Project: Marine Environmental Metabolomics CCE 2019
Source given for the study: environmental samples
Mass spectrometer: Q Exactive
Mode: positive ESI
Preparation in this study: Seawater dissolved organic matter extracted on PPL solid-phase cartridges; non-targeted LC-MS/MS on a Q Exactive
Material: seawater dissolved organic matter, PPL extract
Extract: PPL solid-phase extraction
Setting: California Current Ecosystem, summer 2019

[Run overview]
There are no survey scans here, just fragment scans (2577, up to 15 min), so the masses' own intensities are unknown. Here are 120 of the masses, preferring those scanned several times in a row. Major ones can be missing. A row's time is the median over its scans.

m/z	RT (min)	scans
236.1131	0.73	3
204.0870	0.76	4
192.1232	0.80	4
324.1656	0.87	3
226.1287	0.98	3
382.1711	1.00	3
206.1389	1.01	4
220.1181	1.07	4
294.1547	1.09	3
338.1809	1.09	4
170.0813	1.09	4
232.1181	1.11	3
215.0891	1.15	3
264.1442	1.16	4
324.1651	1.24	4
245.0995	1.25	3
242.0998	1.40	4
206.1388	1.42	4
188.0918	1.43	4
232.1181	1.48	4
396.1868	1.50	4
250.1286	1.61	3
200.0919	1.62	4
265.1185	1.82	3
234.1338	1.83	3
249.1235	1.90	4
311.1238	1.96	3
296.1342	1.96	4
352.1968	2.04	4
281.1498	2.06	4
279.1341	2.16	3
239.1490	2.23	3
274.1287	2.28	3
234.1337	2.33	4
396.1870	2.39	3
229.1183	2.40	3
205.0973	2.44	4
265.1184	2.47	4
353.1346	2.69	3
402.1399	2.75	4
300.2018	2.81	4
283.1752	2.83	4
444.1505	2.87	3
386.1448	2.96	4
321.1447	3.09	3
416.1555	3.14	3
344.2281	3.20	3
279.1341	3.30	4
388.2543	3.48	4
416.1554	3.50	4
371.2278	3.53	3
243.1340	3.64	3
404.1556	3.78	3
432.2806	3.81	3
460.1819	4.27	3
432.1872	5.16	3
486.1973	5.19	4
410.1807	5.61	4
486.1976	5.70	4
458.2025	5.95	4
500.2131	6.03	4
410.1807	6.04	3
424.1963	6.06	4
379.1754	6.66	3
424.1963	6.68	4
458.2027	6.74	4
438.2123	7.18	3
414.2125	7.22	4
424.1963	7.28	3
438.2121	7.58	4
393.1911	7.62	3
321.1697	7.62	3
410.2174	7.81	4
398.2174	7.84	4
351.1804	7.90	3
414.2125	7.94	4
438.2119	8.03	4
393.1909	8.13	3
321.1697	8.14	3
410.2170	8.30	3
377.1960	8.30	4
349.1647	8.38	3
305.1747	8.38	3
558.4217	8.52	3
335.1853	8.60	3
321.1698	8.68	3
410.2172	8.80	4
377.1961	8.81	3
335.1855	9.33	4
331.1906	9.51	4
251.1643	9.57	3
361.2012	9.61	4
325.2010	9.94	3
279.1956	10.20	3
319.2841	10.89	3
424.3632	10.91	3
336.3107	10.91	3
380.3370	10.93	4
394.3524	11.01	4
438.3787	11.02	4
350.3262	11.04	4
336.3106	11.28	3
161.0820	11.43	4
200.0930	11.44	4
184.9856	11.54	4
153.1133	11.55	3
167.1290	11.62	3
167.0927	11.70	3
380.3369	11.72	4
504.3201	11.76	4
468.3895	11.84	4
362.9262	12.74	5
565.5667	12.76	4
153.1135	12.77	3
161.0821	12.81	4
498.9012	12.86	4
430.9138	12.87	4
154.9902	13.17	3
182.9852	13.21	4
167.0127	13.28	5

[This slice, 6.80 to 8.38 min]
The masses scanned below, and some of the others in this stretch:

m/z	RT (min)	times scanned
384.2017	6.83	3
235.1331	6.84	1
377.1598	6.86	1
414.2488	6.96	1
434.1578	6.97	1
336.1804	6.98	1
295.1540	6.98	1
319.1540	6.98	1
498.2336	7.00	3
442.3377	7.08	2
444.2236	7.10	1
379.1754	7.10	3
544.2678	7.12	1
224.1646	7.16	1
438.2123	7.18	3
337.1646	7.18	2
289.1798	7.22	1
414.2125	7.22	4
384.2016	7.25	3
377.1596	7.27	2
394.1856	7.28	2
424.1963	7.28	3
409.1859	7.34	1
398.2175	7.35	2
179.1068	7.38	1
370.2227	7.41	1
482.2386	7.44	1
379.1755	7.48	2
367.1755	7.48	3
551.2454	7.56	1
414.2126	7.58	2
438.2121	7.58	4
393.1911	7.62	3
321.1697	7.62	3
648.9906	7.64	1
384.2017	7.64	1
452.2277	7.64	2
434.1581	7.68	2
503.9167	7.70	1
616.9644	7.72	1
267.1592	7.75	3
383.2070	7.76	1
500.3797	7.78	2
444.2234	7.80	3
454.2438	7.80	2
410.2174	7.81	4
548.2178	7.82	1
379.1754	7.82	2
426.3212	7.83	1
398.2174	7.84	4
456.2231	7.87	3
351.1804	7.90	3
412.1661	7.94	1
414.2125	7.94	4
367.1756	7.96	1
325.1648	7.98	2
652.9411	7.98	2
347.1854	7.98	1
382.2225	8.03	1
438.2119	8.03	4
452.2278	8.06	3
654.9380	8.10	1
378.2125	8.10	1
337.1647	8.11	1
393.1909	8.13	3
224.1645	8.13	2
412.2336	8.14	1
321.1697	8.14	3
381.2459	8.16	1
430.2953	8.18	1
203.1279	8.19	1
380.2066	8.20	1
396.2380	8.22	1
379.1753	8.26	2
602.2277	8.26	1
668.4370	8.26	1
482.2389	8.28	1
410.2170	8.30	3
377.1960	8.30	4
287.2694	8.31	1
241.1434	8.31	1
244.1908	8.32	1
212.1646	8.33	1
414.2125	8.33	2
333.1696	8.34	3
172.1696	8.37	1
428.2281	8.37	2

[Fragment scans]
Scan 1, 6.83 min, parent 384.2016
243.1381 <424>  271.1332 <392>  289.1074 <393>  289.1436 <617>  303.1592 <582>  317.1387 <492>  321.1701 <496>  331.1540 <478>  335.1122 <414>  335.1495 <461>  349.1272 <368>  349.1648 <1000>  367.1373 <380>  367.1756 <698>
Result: Assigned ions: 367.1756 C19H27O7+, 349.1648 C19H25O6+, 321.1701 C18H25O5+, 317.1387 C18H21O5+, 303.1592 C18H23O4+, 289.1436 C17H21O4+. Likely formula C19H26O7 ([M+NH4]+, ion C19H30NO7+). Estimated probability 0.99.

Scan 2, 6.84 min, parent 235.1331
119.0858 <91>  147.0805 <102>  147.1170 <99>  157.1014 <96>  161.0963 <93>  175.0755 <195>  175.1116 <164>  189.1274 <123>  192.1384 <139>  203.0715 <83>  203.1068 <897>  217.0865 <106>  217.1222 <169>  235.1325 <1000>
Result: Peaks explained: 217.1222 C14H17O2+, 203.1068 C13H15O2+, 189.1274 C13H17O+, 175.1116 C12H15O+, 175.0755 C11H11O2+, 147.0805 C10H11O+. Ion formula C14H19O3+; adduct and structure open. Estimated probability 1.00.

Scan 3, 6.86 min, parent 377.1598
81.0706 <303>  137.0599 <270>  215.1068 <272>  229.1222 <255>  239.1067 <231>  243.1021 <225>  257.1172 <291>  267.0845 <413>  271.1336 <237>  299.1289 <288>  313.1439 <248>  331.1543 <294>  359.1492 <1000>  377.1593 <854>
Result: Fragment formulas: 359.1492 C20H23O6+, 331.1543 C19H23O5+, 257.1172 C16H17O3+, 81.0706 C6H9+. Ion formula C20H25O7+; adduct and structure open. May be an in-source fragment. Estimated probability 1.00.

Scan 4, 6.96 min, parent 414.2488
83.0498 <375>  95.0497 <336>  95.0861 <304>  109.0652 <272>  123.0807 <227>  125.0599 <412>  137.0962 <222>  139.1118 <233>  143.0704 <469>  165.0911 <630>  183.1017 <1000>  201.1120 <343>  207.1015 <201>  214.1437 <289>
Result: Assigned ions: 183.1017 C10H15O3+, 165.0911 C10H13O2+. Likely formula C21H35NO7 ([M+H]+, ion C21H36NO7+). Estimated probability 0.90.

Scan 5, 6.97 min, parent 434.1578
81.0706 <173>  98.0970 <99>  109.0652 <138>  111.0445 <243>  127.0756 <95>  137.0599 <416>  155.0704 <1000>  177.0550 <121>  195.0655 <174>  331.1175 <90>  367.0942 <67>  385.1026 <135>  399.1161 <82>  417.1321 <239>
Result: Precursor loses NH3 to 417.1321. Assigned product ions: 417.1321 C19H26ClO8+, 155.0704 C8H11O3+, 137.0599 C8H9O2+, 111.0445 C6H7O2+. Likely formula C19H25ClO8 ([M+NH4]+, ion C19H29ClNO8+). Estimated probability 0.90.

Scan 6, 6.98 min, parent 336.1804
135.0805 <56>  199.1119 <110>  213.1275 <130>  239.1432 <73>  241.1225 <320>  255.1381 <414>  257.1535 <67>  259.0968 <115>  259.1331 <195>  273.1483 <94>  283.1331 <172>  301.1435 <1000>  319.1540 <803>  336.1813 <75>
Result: Assigned product ions: 319.1540 C18H23O5+, 301.1435 C18H21O4+, 283.1331 C18H19O3+, 259.1331 C16H19O3+, 255.1381 C17H19O2+, 241.1225 C16H17O2+. Likely formula C18H22O5 ([M+NH4]+, ion C18H26NO5+). Estimated probability 0.99.

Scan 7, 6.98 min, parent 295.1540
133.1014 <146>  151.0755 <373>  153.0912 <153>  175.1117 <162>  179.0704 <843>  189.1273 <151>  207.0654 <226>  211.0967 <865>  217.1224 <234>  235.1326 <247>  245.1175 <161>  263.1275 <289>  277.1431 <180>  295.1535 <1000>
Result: Fragments: 263.1275 C15H19O4+, 211.0967 C11H15O4+, 179.0704 C10H11O3+, 151.0755 C9H11O2+. Likely formula C16H22O5 ([M+H]+, ion C16H23O5+). Estimated probability 0.78.

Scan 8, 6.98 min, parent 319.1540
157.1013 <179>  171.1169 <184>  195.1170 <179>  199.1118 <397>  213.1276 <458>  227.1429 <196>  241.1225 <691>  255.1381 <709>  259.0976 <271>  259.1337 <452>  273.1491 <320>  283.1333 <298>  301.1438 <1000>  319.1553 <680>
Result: Elutes with scan 6, and the two masses fit one molecule, C18H22O5, as [M+NH4]+ there and [M+H]+ here. The ion is then C18H23O5+.

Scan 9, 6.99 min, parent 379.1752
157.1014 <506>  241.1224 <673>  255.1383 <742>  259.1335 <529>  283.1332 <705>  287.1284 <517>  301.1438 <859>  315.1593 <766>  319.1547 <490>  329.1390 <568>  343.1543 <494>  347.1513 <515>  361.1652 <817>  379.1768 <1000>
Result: Fragments: 361.1652 C20H25O6+, 315.1593 C19H23O4+, 301.1438 C18H21O4+, 283.1332 C18H19O3+, 255.1383 C17H19O2+, 241.1224 C16H17O2+. Ion formula C20H27O7+; adduct and structure open. Estimated probability 1.00.

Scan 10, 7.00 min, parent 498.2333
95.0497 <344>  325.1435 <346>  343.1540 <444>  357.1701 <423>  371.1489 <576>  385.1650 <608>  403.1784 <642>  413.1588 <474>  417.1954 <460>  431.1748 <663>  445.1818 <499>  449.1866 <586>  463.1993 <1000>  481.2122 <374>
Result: Fragments: 463.1993 C24H31O9+, 385.1650 C22H25O6+, 371.1489 C21H23O6+, 357.1701 C21H25O5+, 95.0497 C6H7O+. Ion formula C24H36NO10+; adduct and structure open. Estimated probability 1.00.

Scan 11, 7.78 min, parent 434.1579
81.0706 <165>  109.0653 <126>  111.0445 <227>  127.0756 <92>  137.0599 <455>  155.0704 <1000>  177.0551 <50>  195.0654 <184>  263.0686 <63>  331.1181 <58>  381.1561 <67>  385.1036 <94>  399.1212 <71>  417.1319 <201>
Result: Likely formula C19H25ClO8 ([M+NH4]+, ion C19H29ClNO8+). Estimated probability 0.90.

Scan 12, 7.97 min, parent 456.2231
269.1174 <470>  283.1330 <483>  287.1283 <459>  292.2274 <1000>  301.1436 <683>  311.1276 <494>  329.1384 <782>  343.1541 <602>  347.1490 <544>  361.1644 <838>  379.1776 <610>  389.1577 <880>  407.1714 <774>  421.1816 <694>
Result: Peaks explained: 407.1714 C21H27O8+, 361.1644 C20H25O6+, 329.1384 C19H21O5+, 292.2274 C18H30NO2+. Ion formula C22H34NO9+; adduct and structure open. Estimated probability 1.00.

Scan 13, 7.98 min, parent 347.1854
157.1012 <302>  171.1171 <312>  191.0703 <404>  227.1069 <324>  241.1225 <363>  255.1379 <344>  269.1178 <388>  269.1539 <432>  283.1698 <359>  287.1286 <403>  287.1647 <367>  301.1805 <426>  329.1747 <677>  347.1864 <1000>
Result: Assigned product ions: 329.1747 C20H25O4+, 301.1805 C19H25O3+, 269.1539 C18H21O2+, 191.0703 C11H11O3+. Ion formula C20H27O5+; adduct and structure open. Estimated probability 0.99.

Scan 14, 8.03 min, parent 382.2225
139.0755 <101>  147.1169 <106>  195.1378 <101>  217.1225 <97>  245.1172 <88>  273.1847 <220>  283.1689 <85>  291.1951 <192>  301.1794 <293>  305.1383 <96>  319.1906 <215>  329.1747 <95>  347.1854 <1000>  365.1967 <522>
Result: Assigned ions: 365.1967 C20H29O6+, 347.1854 C20H27O5+. Likely formula C20H28O6 ([M+NH4]+, ion C20H32NO6+). Estimated probability 1.00.

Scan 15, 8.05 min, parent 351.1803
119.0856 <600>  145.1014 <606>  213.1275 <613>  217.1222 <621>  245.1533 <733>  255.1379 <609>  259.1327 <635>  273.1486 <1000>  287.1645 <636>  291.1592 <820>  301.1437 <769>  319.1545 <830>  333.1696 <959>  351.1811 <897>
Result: Fragment formulas: 333.1696 C19H25O5+, 273.1486 C17H21O3+. Ion formula C19H27O6+; adduct and structure open. Estimated probability 1.00.

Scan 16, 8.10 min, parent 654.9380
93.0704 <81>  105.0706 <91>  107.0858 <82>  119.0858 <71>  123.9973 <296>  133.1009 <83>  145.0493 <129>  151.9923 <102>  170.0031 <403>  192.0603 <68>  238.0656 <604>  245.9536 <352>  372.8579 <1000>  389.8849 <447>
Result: By mass alone: 133.1009 C10H13+, 119.0858 C9H11+, 107.0858 C8H11+, 105.0706 C8H9+, 93.0704 C7H9+. No formula scored well. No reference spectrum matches.

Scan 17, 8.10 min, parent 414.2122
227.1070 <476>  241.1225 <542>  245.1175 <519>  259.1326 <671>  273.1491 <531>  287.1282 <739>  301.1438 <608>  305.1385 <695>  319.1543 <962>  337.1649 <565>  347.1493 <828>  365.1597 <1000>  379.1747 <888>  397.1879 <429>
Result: Fragment formulas: 365.1597 C19H25O7+, 347.1493 C19H23O6+, 319.1543 C18H23O5+, 287.1282 C17H19O4+. Likely formula C20H28O8 ([M+NH4]+, ion C20H32NO8+). Estimated probability 0.98.

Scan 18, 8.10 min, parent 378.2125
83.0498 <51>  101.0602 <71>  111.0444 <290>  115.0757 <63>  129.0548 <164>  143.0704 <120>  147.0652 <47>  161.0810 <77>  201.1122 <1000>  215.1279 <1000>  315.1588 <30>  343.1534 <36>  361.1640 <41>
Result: Peaks explained: 215.1279 C11H19O4+, 201.1122 C10H17O4+, 111.0444 C6H7O2+. Likely formula C17H28O8 ([M+NH4]+, ion C17H32NO8+). Estimated probability 1.00. Likely class: Carboxylic acids and derivatives.

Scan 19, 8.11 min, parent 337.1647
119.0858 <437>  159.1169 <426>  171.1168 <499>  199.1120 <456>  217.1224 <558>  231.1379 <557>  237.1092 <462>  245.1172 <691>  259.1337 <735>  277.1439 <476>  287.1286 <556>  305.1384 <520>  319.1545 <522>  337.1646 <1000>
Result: Fragments: 259.1337 C16H19O3+, 245.1172 C15H17O3+, 231.1379 C15H19O2+, 217.1224 C14H17O2+. Ion formula C18H25O6+; adduct and structure open. Estimated probability 1.00.

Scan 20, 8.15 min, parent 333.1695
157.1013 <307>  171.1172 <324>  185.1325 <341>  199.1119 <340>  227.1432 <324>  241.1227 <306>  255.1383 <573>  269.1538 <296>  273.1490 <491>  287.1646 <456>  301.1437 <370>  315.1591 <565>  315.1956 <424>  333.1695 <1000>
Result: Assigned product ions: 315.1591 C19H23O4+, 301.1437 C18H21O4+, 287.1646 C18H23O3+, 273.1490 C17H21O3+, 255.1383 C17H19O2+, 185.1325 C14H17+. Ion formula C19H25O5+; adduct and structure open. Estimated probability 1.00.

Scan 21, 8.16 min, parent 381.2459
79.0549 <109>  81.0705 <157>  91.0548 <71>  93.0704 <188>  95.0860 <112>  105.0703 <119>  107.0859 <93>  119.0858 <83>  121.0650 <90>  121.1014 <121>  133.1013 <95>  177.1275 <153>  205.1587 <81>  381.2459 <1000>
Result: Fragment formulas: 177.1275 C12H17O+, 121.1014 C9H13+, 93.0704 C7H9+, 81.0705 C6H9+. Level 4: C22H37O3S+.

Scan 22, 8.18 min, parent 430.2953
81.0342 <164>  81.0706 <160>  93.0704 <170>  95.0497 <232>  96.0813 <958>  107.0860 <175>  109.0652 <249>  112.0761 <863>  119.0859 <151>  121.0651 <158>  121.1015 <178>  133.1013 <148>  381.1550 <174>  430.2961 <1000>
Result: Fragments: 121.1015 C9H13+, 112.0761 C6H10NO+, 109.0652 C7H9O+, 107.0860 C8H11+, 96.0813 C6H10N+, 95.0497 C6H7O+. Ion formula C26H40NO4+; adduct and structure open. Estimated probability 0.98.

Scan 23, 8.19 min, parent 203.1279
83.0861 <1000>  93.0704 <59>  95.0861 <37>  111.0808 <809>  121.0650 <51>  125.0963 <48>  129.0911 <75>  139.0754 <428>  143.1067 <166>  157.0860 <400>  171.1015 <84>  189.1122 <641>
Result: Assigned ions: 189.1122 C9H17O4+, 111.0808 C7H11O+, 83.0861 C6H11+. Likely formula C10H18O4 ([M+H]+, ion C10H19O4+). Estimated probability 0.99. Likely class: Fatty Acyls.
Possible structures for C10H18O4 [M+H]+ (probability):
  8-ethoxy-8-oxooctanoic acid, CCOC(=O)CCCCCCC(=O)O: 0.18
  Dimethyl suberate, COC(=O)CCCCCCC(=O)OC: 0.13
  Sebacic acid, O=C(O)CCCCCCCCC(=O)O: 0.09
  COC(=O)CCCCCCCC(=O)O: 0.08
  none of these: 0.52

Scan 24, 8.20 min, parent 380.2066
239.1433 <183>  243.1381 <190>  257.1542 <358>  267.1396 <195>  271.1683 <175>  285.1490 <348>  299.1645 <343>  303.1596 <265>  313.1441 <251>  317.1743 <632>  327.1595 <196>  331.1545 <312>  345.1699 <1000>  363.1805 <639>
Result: Assigned product ions: 363.1805 C20H27O6+, 345.1699 C20H25O5+, 331.1545 C19H23O5+, 299.1645 C19H23O3+, 285.1490 C18H21O3+, 257.1542 C17H21O2+. Likely formula C20H26O6 ([M+NH4]+, ion C20H30NO6+). Estimated probability 0.99.

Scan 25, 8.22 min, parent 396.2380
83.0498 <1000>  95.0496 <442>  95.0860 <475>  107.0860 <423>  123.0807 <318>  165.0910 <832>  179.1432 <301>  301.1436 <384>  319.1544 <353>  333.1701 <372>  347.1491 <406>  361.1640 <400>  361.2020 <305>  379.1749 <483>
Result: Ion formula C21H34NO6+; adduct and structure open. Estimated probability 1.00.

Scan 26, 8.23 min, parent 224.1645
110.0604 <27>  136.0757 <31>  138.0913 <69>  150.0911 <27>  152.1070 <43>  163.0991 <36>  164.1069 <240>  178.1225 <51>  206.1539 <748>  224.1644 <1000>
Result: Peaks explained: 206.1539 C13H20NO+, 178.1225 C11H16NO+, 164.1069 C10H14NO+, 138.0913 C8H12NO+. Likely formula C13H21NO2 ([M+H]+, ion C13H22NO2+). Estimated probability 0.85.

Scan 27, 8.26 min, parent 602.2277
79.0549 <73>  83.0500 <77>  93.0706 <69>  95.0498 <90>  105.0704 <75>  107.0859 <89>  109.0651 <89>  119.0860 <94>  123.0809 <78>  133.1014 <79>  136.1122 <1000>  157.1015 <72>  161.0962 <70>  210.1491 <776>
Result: Ranked ion formulas (unconfirmed): C23H40NO17+, score 0.51. Assuming C23H40NO17+: fragments: 210.1491 C12H20NO2+, 136.1122 C9H14N+, 119.0860 C9H11+. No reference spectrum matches.

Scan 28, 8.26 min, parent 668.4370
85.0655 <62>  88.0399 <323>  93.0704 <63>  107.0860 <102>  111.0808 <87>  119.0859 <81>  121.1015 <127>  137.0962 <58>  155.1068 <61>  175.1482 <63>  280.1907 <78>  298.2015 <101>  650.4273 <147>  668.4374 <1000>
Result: Assigned product ions: 650.4273 C36H60NO9+, 121.1015 C9H13+, 107.0860 C8H11+, 88.0399 C3H6NO2+. Ion formula C36H62NO10+; adduct and structure open. Estimated probability 0.99.

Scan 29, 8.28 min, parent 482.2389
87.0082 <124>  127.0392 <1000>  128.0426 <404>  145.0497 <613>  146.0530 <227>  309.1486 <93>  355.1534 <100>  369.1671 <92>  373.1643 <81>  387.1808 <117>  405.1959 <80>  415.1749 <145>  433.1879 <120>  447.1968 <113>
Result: Fragments: 433.1879 C23H29O8+, 415.1749 C23H27O7+, 387.1808 C22H27O6+, 145.0497 C6H9O4+, 127.0392 C6H7O3+, 87.0082 C3H3O3+. Likely formula C24H32O9 ([M+NH4]+, ion C24H36NO9+). Estimated probability 0.96.

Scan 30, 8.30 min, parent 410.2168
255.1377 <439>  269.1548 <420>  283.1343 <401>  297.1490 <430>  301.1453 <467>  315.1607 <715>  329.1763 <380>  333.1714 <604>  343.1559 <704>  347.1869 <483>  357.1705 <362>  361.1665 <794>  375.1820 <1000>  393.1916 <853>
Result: Likely formula C21H28O7 ([M+NH4]+, ion C21H32NO7+). Estimated probability 0.94.

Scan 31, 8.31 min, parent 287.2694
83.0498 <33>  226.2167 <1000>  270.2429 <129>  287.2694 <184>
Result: Assigned ions: 270.2429 C16H32NO2+, 226.2167 C14H28NO+. Likely formula C16H34N2O2 ([M+H]+, ion C16H35N2O2+). Estimated probability 0.96.
Possible structures for C16H34N2O2 [M+H]+ (probability):
  N-[2-(2-hydroxyethylamino)ethyl]dodecanamide, CCCCCCCCCCCC(=O)NCCNCCO: 0.46
  none of these: 0.54

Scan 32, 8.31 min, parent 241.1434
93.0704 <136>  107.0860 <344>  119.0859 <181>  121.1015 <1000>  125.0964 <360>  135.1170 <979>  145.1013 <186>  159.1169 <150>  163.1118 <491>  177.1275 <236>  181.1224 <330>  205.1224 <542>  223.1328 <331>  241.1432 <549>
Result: Fragment formulas: 205.1224 C13H17O2+, 135.1170 C10H15+, 121.1015 C9H13+. Likely formula C13H20O4 ([M+H]+, ion C13H21O4+). Estimated probability 0.96.

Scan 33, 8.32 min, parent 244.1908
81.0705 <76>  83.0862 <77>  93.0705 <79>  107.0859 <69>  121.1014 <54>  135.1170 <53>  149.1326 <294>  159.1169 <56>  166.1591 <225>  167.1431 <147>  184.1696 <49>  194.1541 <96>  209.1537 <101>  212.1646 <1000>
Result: Ion formula C13H26NO3+; adduct and structure open. Estimated probability 1.00. Likely class: Fatty Acyls.

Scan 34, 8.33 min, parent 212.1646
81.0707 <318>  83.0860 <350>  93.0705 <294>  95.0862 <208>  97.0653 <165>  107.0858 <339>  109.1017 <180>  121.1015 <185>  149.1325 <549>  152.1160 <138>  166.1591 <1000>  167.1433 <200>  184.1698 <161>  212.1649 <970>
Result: Ion formula C12H22NO2+; adduct and structure open. Estimated probability 1.00.

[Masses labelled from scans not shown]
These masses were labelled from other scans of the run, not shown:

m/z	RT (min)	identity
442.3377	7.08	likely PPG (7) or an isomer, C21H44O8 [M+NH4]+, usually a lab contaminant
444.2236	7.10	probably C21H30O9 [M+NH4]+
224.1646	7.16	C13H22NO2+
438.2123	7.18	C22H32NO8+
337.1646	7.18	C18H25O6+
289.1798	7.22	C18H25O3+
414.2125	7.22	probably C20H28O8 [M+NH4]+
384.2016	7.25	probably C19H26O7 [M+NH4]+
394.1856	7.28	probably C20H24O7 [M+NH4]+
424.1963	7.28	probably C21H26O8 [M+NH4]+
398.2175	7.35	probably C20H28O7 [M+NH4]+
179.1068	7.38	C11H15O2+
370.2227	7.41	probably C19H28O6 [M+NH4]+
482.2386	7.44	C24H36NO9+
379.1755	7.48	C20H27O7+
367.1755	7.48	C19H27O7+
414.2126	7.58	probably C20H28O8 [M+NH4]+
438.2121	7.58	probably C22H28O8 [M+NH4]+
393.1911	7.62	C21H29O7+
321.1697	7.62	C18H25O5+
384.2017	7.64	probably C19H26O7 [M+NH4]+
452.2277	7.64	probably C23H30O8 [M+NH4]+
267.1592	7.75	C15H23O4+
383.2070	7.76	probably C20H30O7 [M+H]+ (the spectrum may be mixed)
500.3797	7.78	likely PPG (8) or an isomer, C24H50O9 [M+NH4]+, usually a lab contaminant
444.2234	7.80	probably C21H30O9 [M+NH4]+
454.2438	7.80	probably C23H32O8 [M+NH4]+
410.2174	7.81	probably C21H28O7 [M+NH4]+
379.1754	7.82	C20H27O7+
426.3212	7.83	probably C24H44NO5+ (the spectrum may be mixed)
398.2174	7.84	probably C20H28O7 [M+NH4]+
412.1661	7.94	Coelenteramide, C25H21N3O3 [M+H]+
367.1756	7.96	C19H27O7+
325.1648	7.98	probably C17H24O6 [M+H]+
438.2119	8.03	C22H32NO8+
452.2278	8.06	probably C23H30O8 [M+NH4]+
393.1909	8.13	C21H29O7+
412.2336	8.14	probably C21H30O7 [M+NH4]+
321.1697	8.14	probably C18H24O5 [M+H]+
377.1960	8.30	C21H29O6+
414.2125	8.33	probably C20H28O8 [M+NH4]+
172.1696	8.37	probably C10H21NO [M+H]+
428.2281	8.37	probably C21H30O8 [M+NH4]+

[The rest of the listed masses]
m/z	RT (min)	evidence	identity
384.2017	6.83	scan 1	probably C19H26O7 [M+NH4]+
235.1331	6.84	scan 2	C14H19O3+
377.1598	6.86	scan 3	C20H25O7+
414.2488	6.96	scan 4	probably C21H35NO7 [M+H]+
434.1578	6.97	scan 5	probably C19H25ClO8 [M+NH4]+
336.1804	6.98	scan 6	probably C18H22O5 [M+NH4]+
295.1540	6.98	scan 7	probably C16H22O5 [M+H]+
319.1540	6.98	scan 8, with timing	probably [M+H]+ of the molecule that gives 336.1804 (C18H22O5)
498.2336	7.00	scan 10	C24H36NO10+
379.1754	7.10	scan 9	C20H27O7+
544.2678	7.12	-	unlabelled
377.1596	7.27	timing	probably [M+H]+ of the molecule that gives 394.1856 (C20H24O7)
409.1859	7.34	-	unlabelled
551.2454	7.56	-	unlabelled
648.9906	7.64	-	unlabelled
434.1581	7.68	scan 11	probably C19H25ClO8 [M+NH4]+
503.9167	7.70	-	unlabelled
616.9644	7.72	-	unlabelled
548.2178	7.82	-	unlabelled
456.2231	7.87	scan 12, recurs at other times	C22H34NO9+ (perhaps background, or a peak's tail)
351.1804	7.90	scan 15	C19H27O6+
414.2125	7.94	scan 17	probably C20H28O8 [M+NH4]+
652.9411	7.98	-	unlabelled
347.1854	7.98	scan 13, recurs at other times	C20H27O5+ (perhaps background, or a peak's tail)
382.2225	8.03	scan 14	probably C20H28O6 [M+NH4]+
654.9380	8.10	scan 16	unlabelled
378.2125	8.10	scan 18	probably C17H28O8 [M+NH4]+
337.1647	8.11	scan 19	C18H25O6+
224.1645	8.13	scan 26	probably C13H21NO2 [M+H]+
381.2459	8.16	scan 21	C22H37O3S+
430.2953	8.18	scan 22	C26H40NO4+
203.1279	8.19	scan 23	probably C10H18O4 [M+H]+
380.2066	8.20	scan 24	probably C20H26O6 [M+NH4]+
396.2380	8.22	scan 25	C21H34NO6+
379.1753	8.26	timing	probably [M+H-H2O]+ of the molecule that gives 414.2125 (C20H28O8)
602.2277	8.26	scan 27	unlabelled
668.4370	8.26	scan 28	C36H62NO10+
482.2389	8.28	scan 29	probably C24H32O9 [M+NH4]+
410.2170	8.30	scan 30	probably C21H28O7 [M+NH4]+
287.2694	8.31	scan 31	probably C16H34N2O2 [M+H]+
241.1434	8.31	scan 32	probably C13H20O4 [M+H]+
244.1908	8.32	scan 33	C13H26NO3+
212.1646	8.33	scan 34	C12H22NO2+
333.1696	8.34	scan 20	C19H25O5+

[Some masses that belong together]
- At 6.98 min, 2 masses probably come from one molecule, C18H22O5: 336.1804 [M+NH4]+ and 319.1540 [M+H]+.
- At 7.28 min, 2 masses probably come from one molecule, C20H24O7: 394.1856 [M+NH4]+ and 377.1596 [M+H]+.
- At 8.33 min, 2 masses probably come from one molecule, C20H28O8: 414.2125 [M+NH4]+ and 379.1753 [M+H-H2O]+.